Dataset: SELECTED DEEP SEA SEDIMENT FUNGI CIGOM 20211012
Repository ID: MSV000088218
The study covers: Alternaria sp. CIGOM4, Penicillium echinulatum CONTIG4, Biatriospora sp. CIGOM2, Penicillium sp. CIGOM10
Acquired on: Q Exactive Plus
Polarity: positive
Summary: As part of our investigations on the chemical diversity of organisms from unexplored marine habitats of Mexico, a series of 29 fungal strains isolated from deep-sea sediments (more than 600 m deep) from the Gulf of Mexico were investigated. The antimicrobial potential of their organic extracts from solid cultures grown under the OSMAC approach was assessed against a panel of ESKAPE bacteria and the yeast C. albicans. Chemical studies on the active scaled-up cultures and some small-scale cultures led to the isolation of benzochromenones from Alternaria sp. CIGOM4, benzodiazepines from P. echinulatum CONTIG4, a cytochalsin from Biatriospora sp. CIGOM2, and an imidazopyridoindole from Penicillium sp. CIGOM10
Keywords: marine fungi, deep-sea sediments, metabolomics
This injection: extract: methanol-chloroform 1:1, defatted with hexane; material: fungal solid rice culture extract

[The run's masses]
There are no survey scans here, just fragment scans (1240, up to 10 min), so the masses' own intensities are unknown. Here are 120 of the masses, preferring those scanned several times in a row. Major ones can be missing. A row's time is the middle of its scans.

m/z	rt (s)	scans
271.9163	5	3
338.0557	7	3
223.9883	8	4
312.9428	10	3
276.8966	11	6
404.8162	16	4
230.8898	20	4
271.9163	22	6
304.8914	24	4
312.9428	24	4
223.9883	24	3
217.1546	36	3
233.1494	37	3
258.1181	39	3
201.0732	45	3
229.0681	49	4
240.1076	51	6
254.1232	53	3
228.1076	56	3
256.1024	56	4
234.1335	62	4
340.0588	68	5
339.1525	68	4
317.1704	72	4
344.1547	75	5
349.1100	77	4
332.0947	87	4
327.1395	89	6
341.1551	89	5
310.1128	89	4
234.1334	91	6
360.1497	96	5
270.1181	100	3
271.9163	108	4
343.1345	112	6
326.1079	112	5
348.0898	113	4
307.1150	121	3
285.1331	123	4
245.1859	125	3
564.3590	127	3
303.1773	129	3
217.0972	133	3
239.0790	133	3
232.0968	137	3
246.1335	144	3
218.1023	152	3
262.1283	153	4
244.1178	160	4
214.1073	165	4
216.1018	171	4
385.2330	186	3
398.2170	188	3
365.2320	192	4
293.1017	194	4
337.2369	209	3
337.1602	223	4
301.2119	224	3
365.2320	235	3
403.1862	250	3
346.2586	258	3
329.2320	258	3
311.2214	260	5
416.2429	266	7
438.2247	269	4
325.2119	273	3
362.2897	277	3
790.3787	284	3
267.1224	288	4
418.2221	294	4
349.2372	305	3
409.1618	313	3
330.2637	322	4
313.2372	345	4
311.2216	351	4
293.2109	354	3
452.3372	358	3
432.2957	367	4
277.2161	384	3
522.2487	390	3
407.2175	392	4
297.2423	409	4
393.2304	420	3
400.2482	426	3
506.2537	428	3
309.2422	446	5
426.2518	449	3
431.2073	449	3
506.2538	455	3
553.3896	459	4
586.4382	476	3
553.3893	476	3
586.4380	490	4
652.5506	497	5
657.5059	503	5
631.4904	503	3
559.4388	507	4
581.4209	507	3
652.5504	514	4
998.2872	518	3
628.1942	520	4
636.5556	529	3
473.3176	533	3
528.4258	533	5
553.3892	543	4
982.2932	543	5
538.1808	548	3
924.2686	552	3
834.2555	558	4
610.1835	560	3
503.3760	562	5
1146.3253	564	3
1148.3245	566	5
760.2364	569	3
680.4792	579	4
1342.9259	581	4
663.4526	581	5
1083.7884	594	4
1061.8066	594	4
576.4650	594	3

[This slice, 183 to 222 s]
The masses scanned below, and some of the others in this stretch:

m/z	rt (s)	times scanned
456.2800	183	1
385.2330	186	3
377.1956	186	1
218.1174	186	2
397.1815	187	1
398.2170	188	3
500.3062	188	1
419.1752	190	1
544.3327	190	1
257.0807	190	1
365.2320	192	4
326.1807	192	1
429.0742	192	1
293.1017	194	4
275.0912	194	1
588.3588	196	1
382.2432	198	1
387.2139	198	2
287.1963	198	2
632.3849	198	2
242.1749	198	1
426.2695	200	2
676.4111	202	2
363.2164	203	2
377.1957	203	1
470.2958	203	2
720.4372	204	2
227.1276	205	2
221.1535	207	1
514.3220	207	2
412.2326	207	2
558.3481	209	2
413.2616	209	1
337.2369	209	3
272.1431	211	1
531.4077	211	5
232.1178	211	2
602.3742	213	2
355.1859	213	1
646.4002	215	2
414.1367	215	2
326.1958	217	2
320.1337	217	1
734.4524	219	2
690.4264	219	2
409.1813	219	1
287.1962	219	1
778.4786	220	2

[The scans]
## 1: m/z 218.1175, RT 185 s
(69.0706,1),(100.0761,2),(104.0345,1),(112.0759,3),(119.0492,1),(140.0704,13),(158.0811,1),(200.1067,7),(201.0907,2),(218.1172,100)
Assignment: Ion C13H16NO2+, likely [M+H]+ of C13H15NO2; structure open.
Peaks: m/z 69.0706 C5H9+ (C8H7NO2 lost); m/z 100.0761 C5H10NO+ (C8H6O lost); m/z 112.0759 C6H10NO+ (C7H6O lost); m/z 119.0492 C8H7O+ (C5H9NO lost); m/z 140.0704 C7H10NO2+ (C6H6 lost); m/z 200.1067 C13H14NO+ (H2O lost); m/z 201.0907 C13H13O2+ (NH3 lost); m/z 218.1172 precursor

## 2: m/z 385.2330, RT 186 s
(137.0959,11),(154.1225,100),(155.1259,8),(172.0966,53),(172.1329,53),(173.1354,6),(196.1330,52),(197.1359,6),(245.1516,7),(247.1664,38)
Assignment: Best ion formula, uncertain: C19H33N2O6+.
Peaks: m/z 137.0959 C9H13O+; m/z 154.1225 C9H16NO+; m/z 172.0966 C8H14NO3+; m/z 172.1329 C9H18NO2+; m/z 196.1330 C11H18NO2+ (C8H15NO4 lost); m/z 247.1664 C11H23N2O4+ (C8H10O2 lost)

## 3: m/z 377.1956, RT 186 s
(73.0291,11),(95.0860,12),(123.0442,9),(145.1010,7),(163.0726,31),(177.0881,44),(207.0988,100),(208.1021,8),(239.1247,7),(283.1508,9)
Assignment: By mass alone: 123.0442 C7H7O2+, 95.0860 C7H11+.

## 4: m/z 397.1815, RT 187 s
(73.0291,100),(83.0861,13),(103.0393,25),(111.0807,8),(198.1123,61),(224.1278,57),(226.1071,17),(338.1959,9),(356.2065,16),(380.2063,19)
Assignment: By mass alone: 111.0807 C7H11O+, 103.0393 C4H7O3+, 83.0861 C6H11+.

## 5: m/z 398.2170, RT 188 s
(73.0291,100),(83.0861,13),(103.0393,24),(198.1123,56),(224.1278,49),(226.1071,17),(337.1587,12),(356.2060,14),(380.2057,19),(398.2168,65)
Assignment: Ion formula C20H32NO7+; adduct and structure open.
Peaks: m/z 73.0291 C3H5O2+; m/z 83.0861 C6H11+; m/z 103.0393 C4H7O3+; m/z 198.1123 C10H16NO3+; m/z 224.1278 C12H18NO3+ (C8H14O4 lost); m/z 226.1071 C11H16NO4+ (C9H16O3 lost); m/z 398.2168 precursor

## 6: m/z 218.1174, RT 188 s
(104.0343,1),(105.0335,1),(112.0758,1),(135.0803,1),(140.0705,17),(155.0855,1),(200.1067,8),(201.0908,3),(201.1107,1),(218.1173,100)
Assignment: Ion C13H16NO2+, likely [M+H]+ of C13H15NO2; structure open.
Peaks: m/z 105.0335 C7H5O+ (C6H11NO lost); m/z 112.0758 C6H10NO+ (C7H6O lost); m/z 135.0803 C9H11O+ (C4H5NO lost); m/z 140.0705 C7H10NO2+ (C6H6 lost); m/z 155.0855 C12H11+ (CH5NO2 lost); m/z 200.1067 C13H14NO+ (H2O lost); m/z 201.0908 C13H13O2+ (NH3 lost); m/z 218.1173 precursor

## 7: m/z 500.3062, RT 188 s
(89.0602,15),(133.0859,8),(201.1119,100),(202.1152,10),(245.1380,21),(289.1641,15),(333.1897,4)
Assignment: Ion C22H46NO11+, likely [M+NH4]+ of C22H42O11; structure open.
Peaks: m/z 89.0602 C4H9O2+; m/z 133.0859 C6H13O3+; m/z 201.1119 C10H17O4+; m/z 245.1380 C12H21O5+

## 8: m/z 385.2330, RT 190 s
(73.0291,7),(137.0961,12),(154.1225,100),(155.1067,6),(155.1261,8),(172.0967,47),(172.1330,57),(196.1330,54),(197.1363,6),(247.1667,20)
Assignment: Best ion formula, uncertain: C19H33N2O6+.
Peaks: m/z 73.0291 C3H5O2+; m/z 137.0961 C9H13O+; m/z 154.1225 C9H16NO+; m/z 155.1067 C9H15O2+; m/z 172.0967 C8H14NO3+; m/z 172.1330 C9H18NO2+; m/z 196.1330 C11H18NO2+ (C8H15NO4 lost); m/z 247.1667 C11H23N2O4+ (C8H10O2 lost)

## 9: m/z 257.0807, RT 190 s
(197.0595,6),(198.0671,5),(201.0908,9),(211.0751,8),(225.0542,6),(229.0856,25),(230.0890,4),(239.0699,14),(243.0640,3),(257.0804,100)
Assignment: Ion formula C15H13O4+; adduct and structure open. May be an in-source fragment.
Peaks: m/z 197.0595 C13H9O2+ (C2H4O2 lost); m/z 198.0671 C13H10O2+•; m/z 201.0908 C13H13O2+ (C2O2 lost); m/z 211.0751 C14H11O2+ (CH2O2 lost); m/z 225.0542 C14H9O3+ (CH4O lost); m/z 229.0856 C14H13O3+ (CO lost); m/z 239.0699 C15H11O3+ (H2O lost); m/z 257.0804 precursor

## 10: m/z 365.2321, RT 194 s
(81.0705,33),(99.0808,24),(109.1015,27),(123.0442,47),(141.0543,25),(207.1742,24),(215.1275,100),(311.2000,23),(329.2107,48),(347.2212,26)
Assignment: Ion C21H33O5+, likely [M+H]+ of C21H32O5; structure open.
Peaks: m/z 81.0705 C6H9+; m/z 99.0808 C6H11O+; m/z 109.1015 C8H13+; m/z 123.0442 C7H7O2+; m/z 141.0543 C7H9O3+; m/z 207.1742 C14H23O+ (C7H10O4 lost); m/z 215.1275 C11H19O4+ (C10H14O lost)

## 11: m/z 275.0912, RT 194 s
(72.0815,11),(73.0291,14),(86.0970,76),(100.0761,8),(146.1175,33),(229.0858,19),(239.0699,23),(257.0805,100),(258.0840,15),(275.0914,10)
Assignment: Precursor loses H2O to 257.0805, 2 H2O to 239.0699, CH2O2 to 229.0858. By mass alone: 146.1175 C7H16NO2+, 100.0761 C5H10NO+, 86.0970 C5H12N+. Possible markers: 86.0970 (leucine or isoleucine immonium).

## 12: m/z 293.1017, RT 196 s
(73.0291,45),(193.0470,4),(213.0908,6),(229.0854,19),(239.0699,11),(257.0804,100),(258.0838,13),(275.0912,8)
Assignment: [M+H]+ of C15H16O6, probably Altenuene, COc1cc(O)c2c(c1)C1=CC(O)C(O)CC1(C)OC2=O.
Ranked candidates for C15H16O6 [M+H]+: Altenuene, COc1cc(O)c2c(c1)C1=CC(O)C(O)CC1(C)OC2=O, p=0.87; something else, p=0.13
Peaks: m/z 73.0291 C3H5O2+; m/z 213.0908 C14H13O2+ (CH4O4 lost); m/z 239.0699 C15H11O3+ (3 H2O lost); m/z 257.0804 C15H13O4+ (2 H2O lost); m/z 275.0912 C15H15O5+ (H2O lost)

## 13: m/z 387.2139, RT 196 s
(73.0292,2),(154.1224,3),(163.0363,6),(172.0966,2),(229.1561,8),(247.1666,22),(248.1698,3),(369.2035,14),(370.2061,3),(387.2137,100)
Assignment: Ion C21H32NaO5+, likely [M+Na]+ of C21H32O5; structure open.
Ranked candidates for C21H32O5 [M+Na]+: BCA 2, CC(=CCCC(C)C1=CCC(C)(O)C1CC1=C(O)C(O)CCC1=O)CO, p=0.08; Talarolutin B, CC1CC(=O)C2=C(O1)OC1(C)CCC3C(C)(C)C(O)CC(O)C3(C)C1C2, p=0.07; Tricycloalternarene 6a, CC(CCC(O)C(C)(C)O)C1=CCC2(C)OC3=C(CC12)C(=O)CCC3O, p=0.04; something else, p=0.81
Peaks: m/z 73.0292 C3H5O2+; m/z 163.0363 C7H8NaO3+; m/z 229.1561 C14H22NaO+ (C7H10O4 lost); m/z 247.1666 C14H24NaO2+ (C7H8O3 lost); m/z 369.2035 C21H30NaO4+ (H2O lost); m/z 387.2137 precursor

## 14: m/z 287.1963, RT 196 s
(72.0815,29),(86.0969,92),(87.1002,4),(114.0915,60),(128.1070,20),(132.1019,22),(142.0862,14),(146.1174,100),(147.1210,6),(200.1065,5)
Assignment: Ion C14H27N2O4+, likely [M+H]+ of C14H26N2O4; structure open.
Peaks: m/z 72.0815 C4H10N+; m/z 86.0969 C5H12N+; m/z 114.0915 C6H12NO+ (C8H15NO3 lost); m/z 128.1070 C7H14NO+ (C7H13NO3 lost); m/z 132.1019 C6H14NO2+ (C8H13NO2 lost); m/z 142.0862 C7H12NO2+ (C7H15NO2 lost); m/z 146.1174 C7H16NO2+ (C7H11NO2 lost)

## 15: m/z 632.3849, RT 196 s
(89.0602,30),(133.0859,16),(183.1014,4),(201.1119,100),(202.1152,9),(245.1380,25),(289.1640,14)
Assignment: Ion C28H58NO14+, likely [M+NH4]+ of C28H54O14; structure open.
Ranked candidates for C28H54O14 [M+NH4]+: O=C(CCCCCCC(=O)OCCOCCOCCOCCOCCO)OCCOCCOCCOCCOCCO (in silico), p=0.13; O=C(O)CCCCCCC(=O)OCCOCCOCCOCCOCCOCCOCCOCCOCCOCCO (in silico), p=0.06; something else, p=0.81
Peaks: m/z 89.0602 C4H9O2+; m/z 133.0859 C6H13O3+; m/z 183.1014 C10H15O3+; m/z 201.1119 C10H17O4+; m/z 245.1380 C12H21O5+

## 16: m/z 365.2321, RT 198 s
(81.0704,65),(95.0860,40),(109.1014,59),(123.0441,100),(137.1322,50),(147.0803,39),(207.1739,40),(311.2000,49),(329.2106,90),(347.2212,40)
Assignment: Ion C21H33O5+, likely [M+H]+ of C21H32O5; structure open.
Peaks: m/z 81.0704 C6H9+; m/z 95.0860 C7H11+; m/z 109.1014 C8H13+; m/z 123.0441 C7H7O2+; m/z 137.1322 C10H17+; m/z 147.0803 C10H11O+; m/z 207.1739 C14H23O+ (C7H10O4 lost)

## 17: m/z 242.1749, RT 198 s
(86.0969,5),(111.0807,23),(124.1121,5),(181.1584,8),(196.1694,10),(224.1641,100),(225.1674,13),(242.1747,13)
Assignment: Ion C13H24NO3+, likely [M+H]+ of C13H23NO3; structure open.
Ranked candidates for C13H23NO3 [M+H]+: 2-[[(E)-hept-2-enoyl]amino]-4-methylpentanoic acid, CCCCC=CC(=O)NC(CC(C)C)C(=O)O, p=0.30; CCCCC=CC(=O)NC(C(=O)O)C(C)CC (in silico), p=0.04; something else, p=0.66
Peaks: m/z 86.0969 C5H12N+ (C8H12O3 lost); m/z 111.0807 C7H11O+ (C6H13NO2 lost); m/z 124.1121 C8H14N+ (C5H10O3 lost); m/z 181.1584 C12H21O+ (CH3NO2 lost); m/z 196.1694 C12H22NO+ (CH2O2 lost); m/z 224.1641 C13H22NO2+ (H2O lost); m/z 242.1747 precursor

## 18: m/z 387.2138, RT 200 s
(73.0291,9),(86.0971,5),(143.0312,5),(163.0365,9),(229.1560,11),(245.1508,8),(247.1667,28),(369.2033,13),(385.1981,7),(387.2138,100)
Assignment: Precursor loses H2O to 369.2033. By mass alone: 86.0971 C5H12N+. Possible markers: 86.0971 (leucine or isoleucine immonium).

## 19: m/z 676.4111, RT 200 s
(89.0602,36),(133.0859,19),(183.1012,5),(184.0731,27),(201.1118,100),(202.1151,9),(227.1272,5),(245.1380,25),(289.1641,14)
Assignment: Ion C30H62NO15+, likely [M+NH4]+ of C30H58O15; structure open.
Ranked candidates for C30H58O15 [M+NH4]+: O=C(O)CCCCCCC(=O)OCCOCCOCCOCCOCCOCCOCCOCCOCCOCCOCCO (in silico), p=0.07; O=C(CCCCCCC(=O)OCCOCCOCCOCCOCCOCCO)OCCOCCOCCOCCOCCO (in silico), p=0.04; something else, p=0.89
Peaks: m/z 89.0602 C4H9O2+; m/z 133.0859 C6H13O3+; m/z 183.1012 C10H15O3+; m/z 201.1118 C10H17O4+; m/z 245.1380 C12H21O5+

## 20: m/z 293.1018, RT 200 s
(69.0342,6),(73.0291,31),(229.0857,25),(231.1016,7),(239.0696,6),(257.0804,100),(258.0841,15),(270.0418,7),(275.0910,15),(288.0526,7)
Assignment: [M+H]+ of C15H16O6, probably Altenuene, COc1cc(O)c2c(c1)C1=CC(O)C(O)CC1(C)OC2=O.
Ranked candidates for C15H16O6 [M+H]+: Altenuene, COc1cc(O)c2c(c1)C1=CC(O)C(O)CC1(C)OC2=O, p=0.86; something else, p=0.14
Peaks: m/z 69.0342 C4H5O+; m/z 73.0291 C3H5O2+; m/z 229.0857 C14H13O3+ (CH2O2 + H2O lost); m/z 231.1016 C14H15O3+ (CH2O3 lost); m/z 257.0804 C15H13O4+ (2 H2O lost)

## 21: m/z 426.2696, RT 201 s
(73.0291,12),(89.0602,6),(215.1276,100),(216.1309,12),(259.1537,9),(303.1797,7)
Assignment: Ion C19H40NO9+, likely [M+NH4]+ of C19H36O9; structure open.
Ranked candidates for C19H36O9 [M+NH4]+: O=C(O)CCCCCCCC(=O)OCCOCCOCCOCCOCCO (in silico), p=0.16; something else, p=0.84
Peaks: m/z 73.0291 C3H5O2+; m/z 89.0602 C4H9O2+; m/z 215.1276 C11H19O4+

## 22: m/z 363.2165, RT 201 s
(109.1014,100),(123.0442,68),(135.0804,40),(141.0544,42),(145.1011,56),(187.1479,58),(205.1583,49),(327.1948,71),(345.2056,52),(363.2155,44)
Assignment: Ion C21H31O5+, likely [M+H]+ of C21H30O5; structure open.
Peaks: m/z 109.1014 C8H13+; m/z 123.0442 C7H7O2+; m/z 135.0804 C9H11O+; m/z 141.0544 C7H9O3+; m/z 145.1011 C11H13+; m/z 187.1479 C14H19+ (C7H12O5 lost); m/z 205.1583 C14H21O+ (C7H10O4 lost); m/z 363.2155 precursor

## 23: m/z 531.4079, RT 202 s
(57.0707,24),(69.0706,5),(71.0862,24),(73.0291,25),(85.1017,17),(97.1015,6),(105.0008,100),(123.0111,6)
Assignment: [M+H]+ of C30H58O5S; probably CCCCCCCCCCCCOC(=O)CCSCCC(=O)OCCCCCCC(O)CCCCC or a near isomer.
Peaks: m/z 57.0707 C4H9+; m/z 69.0706 C5H9+; m/z 71.0862 C5H11+; m/z 73.0291 C3H5O2+; m/z 85.1017 C6H13+; m/z 97.1015 C7H13+; m/z 105.0008 C3H5O2S+; m/z 123.0111 C3H7O3S+

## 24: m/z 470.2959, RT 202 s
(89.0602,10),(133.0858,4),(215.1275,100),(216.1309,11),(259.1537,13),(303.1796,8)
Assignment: Ion C21H44NO10+, likely [M+NH4]+ of C21H40O10; structure open.
Ranked candidates for C21H40O10 [M+NH4]+: O=C(O)CCCCCCCC(=O)OCCOCCOCCOCCOCCOCCO (in silico), p=0.21; something else, p=0.79
Peaks: m/z 89.0602 C4H9O2+; m/z 133.0858 C6H13O3+; m/z 215.1275 C11H19O4+

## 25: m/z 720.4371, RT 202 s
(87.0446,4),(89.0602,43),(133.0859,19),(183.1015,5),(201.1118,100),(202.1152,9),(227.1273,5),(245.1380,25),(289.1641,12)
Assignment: Ion C32H66NO16+, likely [M+NH4]+ of C32H62O16; structure open.
Ranked candidates for C32H62O16 [M+NH4]+: O=C(CCCCCCC(=O)OCCOCCOCCOCCOCCOCCO)OCCOCCOCCOCCOCCOCCO (in silico), p=0.08; O=C(O)CCCCCCC(=O)OCCOCCOCCOCCOCCOCCOCCOCCOCCOCCOCCOCCO (in silico), p=0.08; something else, p=0.84
Peaks: m/z 87.0446 C4H7O2+; m/z 89.0602 C4H9O2+; m/z 133.0859 C6H13O3+; m/z 183.1015 C10H15O3+; m/z 201.1118 C10H17O4+; m/z 245.1380 C12H21O5+

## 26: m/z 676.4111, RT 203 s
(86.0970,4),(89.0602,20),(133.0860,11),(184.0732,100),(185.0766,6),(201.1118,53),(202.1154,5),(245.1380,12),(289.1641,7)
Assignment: By mass alone: 133.0860 C6H13O3+, 89.0602 C4H9O2+. Possible markers: 89.0602 (polyethylene glycol unit).

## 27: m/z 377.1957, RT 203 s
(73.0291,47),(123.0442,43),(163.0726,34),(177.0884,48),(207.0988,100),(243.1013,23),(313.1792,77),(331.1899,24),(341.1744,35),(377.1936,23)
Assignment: Ion C21H29O6+, likely [M+H]+ of C21H28O6; structure open.

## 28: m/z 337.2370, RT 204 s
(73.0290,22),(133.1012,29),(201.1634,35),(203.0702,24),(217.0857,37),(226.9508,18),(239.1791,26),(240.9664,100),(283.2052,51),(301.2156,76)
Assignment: Ion formula C20H33O4+; adduct and structure open.

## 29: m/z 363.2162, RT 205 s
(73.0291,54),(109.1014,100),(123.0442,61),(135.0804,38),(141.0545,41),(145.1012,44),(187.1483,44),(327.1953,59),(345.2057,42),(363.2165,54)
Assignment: Formula C21H30O5 ([M+H]+), rings plus double bonds: 7. No structure assigned.
Peaks: m/z 73.0291 C3H5O2+; m/z 109.1014 C8H13+; m/z 123.0442 C7H7O2+; m/z 135.0804 C9H11O+; m/z 141.0545 C7H9O3+; m/z 145.1012 C11H13+; m/z 187.1483 C14H19+ (C7H12O5 lost); m/z 327.1953 C21H27O3+ (2 H2O lost); m/z 363.2165 precursor

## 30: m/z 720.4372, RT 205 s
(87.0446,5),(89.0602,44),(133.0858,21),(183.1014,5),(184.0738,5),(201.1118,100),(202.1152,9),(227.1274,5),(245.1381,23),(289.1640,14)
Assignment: Ion C32H66NO16+, likely [M+NH4]+ of C32H62O16; structure open.
Ranked candidates for C32H62O16 [M+NH4]+: O=C(CCCCCCC(=O)OCCOCCOCCOCCOCCOCCO)OCCOCCOCCOCCOCCOCCO (in silico), p=0.08; O=C(O)CCCCCCC(=O)OCCOCCOCCOCCOCCOCCOCCOCCOCCOCCOCCOCCO (in silico), p=0.08; something else, p=0.84
Peaks: m/z 87.0446 C4H7O2+; m/z 89.0602 C4H9O2+; m/z 133.0858 C6H13O3+; m/z 183.1014 C10H15O3+; m/z 201.1118 C10H17O4+; m/z 227.1274 C12H19O4+; m/z 245.1381 C12H21O5+

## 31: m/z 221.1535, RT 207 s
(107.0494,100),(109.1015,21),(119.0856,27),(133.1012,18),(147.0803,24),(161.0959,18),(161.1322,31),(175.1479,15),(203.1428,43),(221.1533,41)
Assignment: Ion formula C14H21O2+; adduct and structure open.
Peaks: m/z 107.0494 C7H7O+ (C7H14O lost); m/z 109.1015 C8H13+ (C6H8O2 lost); m/z 119.0856 C9H11+ (C5H10O2 lost); m/z 133.1012 C10H13+ (C4H8O2 lost); m/z 147.0803 C10H11O+ (C4H10O lost); m/z 161.0959 C11H13O+ (C3H8O lost); m/z 161.1322 C12H17+ (C2H4O2 lost); m/z 175.1479 C13H19+ (CH2O2 lost); m/z 203.1428 C14H19O+ (H2O lost); m/z 221.1533 precursor

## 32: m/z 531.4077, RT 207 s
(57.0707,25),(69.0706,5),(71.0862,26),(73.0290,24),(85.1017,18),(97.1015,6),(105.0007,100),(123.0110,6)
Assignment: [M+H]+ of C30H58O5S; probably CCCCCCCCCCCCOC(=O)CCSCCC(=O)OCCCCCCC(O)CCCCC or a near isomer.
Peaks: m/z 57.0707 C4H9+; m/z 69.0706 C5H9+; m/z 71.0862 C5H11+; m/z 73.0290 C3H5O2+; m/z 85.1017 C6H13+; m/z 97.1015 C7H13+; m/z 105.0007 C3H5O2S+; m/z 123.0110 C3H7O3S+

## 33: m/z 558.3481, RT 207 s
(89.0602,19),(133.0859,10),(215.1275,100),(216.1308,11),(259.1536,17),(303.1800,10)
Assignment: Ion C25H52NO12+, likely [M+NH4]+ of C25H48O12; structure open.
Ranked candidates for C25H48O12 [M+NH4]+: O=C(O)CCCCCCCC(=O)OCCOCCOCCOCCOCCOCCOCCOCCO (in silico), p=0.13; O=C(CCCCCCCC(=O)OCCOCCOCCOCCO)OCCOCCOCCOCCO (in silico), p=0.09; something else, p=0.78
Peaks: m/z 89.0602 C4H9O2+; m/z 133.0859 C6H13O3+; m/z 215.1275 C11H19O4+; m/z 259.1536 C13H23O5+; m/z 303.1800 C15H27O6+

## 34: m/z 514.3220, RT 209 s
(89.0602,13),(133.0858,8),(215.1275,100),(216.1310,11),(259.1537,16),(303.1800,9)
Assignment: Ion C23H48NO11+, likely [M+NH4]+ of C23H44O11; structure open.
Ranked candidates for C23H44O11 [M+NH4]+: O=C(O)CCCCCCCC(=O)OCCOCCOCCOCCOCCOCCOCCO (in silico), p=0.15; O=C(CCCCCCCC(=O)OCCOCCOCCOCCO)OCCOCCOCCO (in silico), p=0.07; something else, p=0.78
Peaks: m/z 89.0602 C4H9O2+; m/z 133.0858 C6H13O3+; m/z 215.1275 C11H19O4+; m/z 259.1537 C13H23O5+

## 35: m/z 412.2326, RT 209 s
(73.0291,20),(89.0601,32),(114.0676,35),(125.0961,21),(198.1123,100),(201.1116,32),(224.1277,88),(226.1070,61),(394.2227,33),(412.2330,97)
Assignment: Ion formula C21H34NO7+; adduct and structure open.
Peaks: m/z 73.0291 C3H5O2+; m/z 89.0601 C4H9O2+; m/z 125.0961 C8H13O+; m/z 198.1123 C10H16NO3+; m/z 201.1116 C10H17O4+; m/z 224.1277 C12H18NO3+ (C9H16O4 lost); m/z 226.1070 C11H16NO4+ (C10H18O3 lost); m/z 394.2227 C21H32NO6+ (H2O lost); m/z 412.2330 precursor

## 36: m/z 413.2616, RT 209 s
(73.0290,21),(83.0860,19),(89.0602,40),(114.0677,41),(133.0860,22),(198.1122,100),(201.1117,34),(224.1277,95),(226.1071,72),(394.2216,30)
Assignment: By mass alone: 133.0860 C6H13O3+, 89.0602 C4H9O2+, 83.0860 C6H11+, 73.0290 C3H5O2+. Possible markers: 133.0860 (polyethylene glycol unit), 89.0602 (polyethylene glycol unit).

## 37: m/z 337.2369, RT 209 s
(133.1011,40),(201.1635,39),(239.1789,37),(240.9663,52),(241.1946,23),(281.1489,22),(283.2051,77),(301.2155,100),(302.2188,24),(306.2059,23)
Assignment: Ion C20H33O4+, likely [M+H]+ of C20H32O4; structure open.

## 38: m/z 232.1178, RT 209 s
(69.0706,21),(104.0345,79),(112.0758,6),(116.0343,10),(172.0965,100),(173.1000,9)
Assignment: Ion C10H18NO5+, likely [M+H]+ of C10H17NO5; structure open.
Ranked candidates for C10H17NO5 [M+H]+: methyl 2-[(2-methoxy-2-oxoacetyl)amino]-4-methylpentanoate, COC(=O)C(=O)NC(CC(C)C)C(=O)OC, p=0.09; CCC(C)C(NC(=O)C(=O)OC)C(=O)OC (in silico), p=0.04; something else, p=0.87
Peaks: m/z 69.0706 C5H9+ (C5H9NO5 lost); m/z 104.0345 C3H6NO3+ (C7H12O2 lost); m/z 112.0758 C6H10NO+ (C4H8O4 lost); m/z 116.0343 C4H6NO3+ (C6H12O2 lost); m/z 172.0965 C8H14NO3+ (C2H4O2 lost)

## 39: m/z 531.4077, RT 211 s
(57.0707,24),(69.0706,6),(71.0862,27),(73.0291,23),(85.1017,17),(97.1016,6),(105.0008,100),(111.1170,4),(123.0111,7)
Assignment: [M+H]+ of C30H58O5S; probably CCCCCCCCCCCCOC(=O)CCSCCC(=O)OCCCCCCC(O)CCCCC or a near isomer.
Peaks: m/z 57.0707 C4H9+; m/z 69.0706 C5H9+; m/z 71.0862 C5H11+; m/z 73.0291 C3H5O2+; m/z 85.1017 C6H13+; m/z 97.1016 C7H13+; m/z 105.0008 C3H5O2S+; m/z 111.1170 C8H15+; m/z 123.0111 C3H7O3S+

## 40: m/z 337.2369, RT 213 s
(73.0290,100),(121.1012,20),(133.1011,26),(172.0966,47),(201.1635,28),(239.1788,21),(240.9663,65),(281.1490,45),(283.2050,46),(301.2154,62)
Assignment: Ion formula C20H33O4+; adduct and structure open.

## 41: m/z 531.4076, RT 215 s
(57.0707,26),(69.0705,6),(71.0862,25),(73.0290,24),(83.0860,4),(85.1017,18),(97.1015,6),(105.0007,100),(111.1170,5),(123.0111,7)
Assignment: [M+H]+ of C30H58O5S; probably CCCCCCCCCCCCOC(=O)CCSCCC(=O)OCCCCCCC(O)CCCCC or a near isomer.
Peaks: m/z 57.0707 C4H9+; m/z 69.0705 C5H9+; m/z 71.0862 C5H11+; m/z 73.0290 C3H5O2+; m/z 83.0860 C6H11+; m/z 85.1017 C6H13+; m/z 97.1015 C7H13+; m/z 105.0007 C3H5O2S+; m/z 111.1170 C8H15+; m/z 123.0111 C3H7O3S+

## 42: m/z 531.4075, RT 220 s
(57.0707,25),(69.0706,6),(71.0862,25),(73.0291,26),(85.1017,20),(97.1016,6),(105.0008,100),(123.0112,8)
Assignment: [M+H]+ of C30H58O5S; probably CCCCCCCCCCCCOC(=O)CCSCCC(=O)OCCCCCCC(O)CCCCC or a near isomer. Likely class: Carboxylic acids and derivatives.
Peaks: m/z 57.0707 C4H9+; m/z 69.0706 C5H9+; m/z 71.0862 C5H11+; m/z 73.0291 C3H5O2+; m/z 85.1017 C6H13+; m/z 97.1016 C7H13+; m/z 105.0008 C3H5O2S+; m/z 123.0112 C3H7O3S+

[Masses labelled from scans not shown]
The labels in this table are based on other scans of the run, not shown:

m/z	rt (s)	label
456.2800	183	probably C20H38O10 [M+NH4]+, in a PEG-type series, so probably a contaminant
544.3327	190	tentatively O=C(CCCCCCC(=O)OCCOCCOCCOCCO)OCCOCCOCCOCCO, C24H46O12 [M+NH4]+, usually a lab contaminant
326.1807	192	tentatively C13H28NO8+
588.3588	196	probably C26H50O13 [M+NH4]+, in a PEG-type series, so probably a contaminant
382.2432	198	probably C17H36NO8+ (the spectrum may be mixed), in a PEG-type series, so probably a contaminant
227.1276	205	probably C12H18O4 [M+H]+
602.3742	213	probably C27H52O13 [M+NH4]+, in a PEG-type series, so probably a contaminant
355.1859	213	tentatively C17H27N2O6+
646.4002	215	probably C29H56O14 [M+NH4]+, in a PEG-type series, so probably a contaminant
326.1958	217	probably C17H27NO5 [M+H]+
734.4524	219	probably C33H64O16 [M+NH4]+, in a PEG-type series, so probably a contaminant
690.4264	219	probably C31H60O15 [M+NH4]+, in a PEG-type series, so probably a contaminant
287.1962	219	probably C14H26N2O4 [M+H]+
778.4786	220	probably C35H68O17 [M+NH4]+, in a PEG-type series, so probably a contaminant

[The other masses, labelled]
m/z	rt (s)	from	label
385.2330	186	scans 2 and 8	tentatively C19H33N2O6+
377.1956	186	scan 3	unknown
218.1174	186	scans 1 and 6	probably C13H15NO2 [M+H]+
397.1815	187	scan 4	unknown
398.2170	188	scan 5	C20H32NO7+
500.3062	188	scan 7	probably C22H42O11 [M+NH4]+, in a PEG-type series, so probably a contaminant
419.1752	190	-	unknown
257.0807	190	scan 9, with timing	probably [M+H-2H2O]+ of the molecule that gives 293.1017 (likely Altenuene)
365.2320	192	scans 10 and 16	probably C21H32O5 [M+H]+
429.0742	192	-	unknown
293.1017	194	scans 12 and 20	likely Altenuene, C15H16O6 [M+H]+
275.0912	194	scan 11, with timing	probably [M+H-H2O]+ of the molecule that gives 293.1017 (likely Altenuene)
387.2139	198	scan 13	probably C21H32O5 [M+Na]+
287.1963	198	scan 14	probably C14H26N2O4 [M+H]+
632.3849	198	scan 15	probably C28H54O14 [M+NH4]+, in a PEG-type series, so probably a contaminant
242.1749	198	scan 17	probably C13H23NO3 [M+H]+
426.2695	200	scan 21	probably C19H36O9 [M+NH4]+, in a PEG-type series, so probably a contaminant
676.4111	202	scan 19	probably C30H58O15 [M+NH4]+, in a PEG-type series, so probably a contaminant
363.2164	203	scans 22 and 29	probably C21H30O5 [M+H]+
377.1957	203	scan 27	probably C21H28O6 [M+H]+
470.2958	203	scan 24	probably C21H40O10 [M+NH4]+, in a PEG-type series, so probably a contaminant
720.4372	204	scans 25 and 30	probably C32H62O16 [M+NH4]+, in a PEG-type series, so probably a contaminant
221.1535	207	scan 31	C14H21O2+
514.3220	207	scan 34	probably C23H44O11 [M+NH4]+, in a PEG-type series, so probably a contaminant
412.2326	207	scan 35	C21H34NO7+
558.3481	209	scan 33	probably C25H48O12 [M+NH4]+, in a PEG-type series, so probably a contaminant
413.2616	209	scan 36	unknown
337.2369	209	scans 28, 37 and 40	probably C20H32O4 [M+H]+
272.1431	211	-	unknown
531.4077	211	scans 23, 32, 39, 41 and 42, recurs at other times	likely CCCCCCCCCCCCOC(=O)CCSCCC(=O)OCCCCCCC(O)CCCCC or an isomer, C30H58O5S [M+H]+, usually a lab contaminant (perhaps background, or a peak's tail)
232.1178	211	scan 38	probably C10H17NO5 [M+H]+
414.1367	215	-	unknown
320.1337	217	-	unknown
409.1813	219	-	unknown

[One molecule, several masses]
- At 194 s, 3 masses probably come from one molecule, likely Altenuene (C15H16O6): 293.1017 [M+H]+, 275.0912 [M+H-H2O]+ and 257.0807 [M+H-2H2O]+.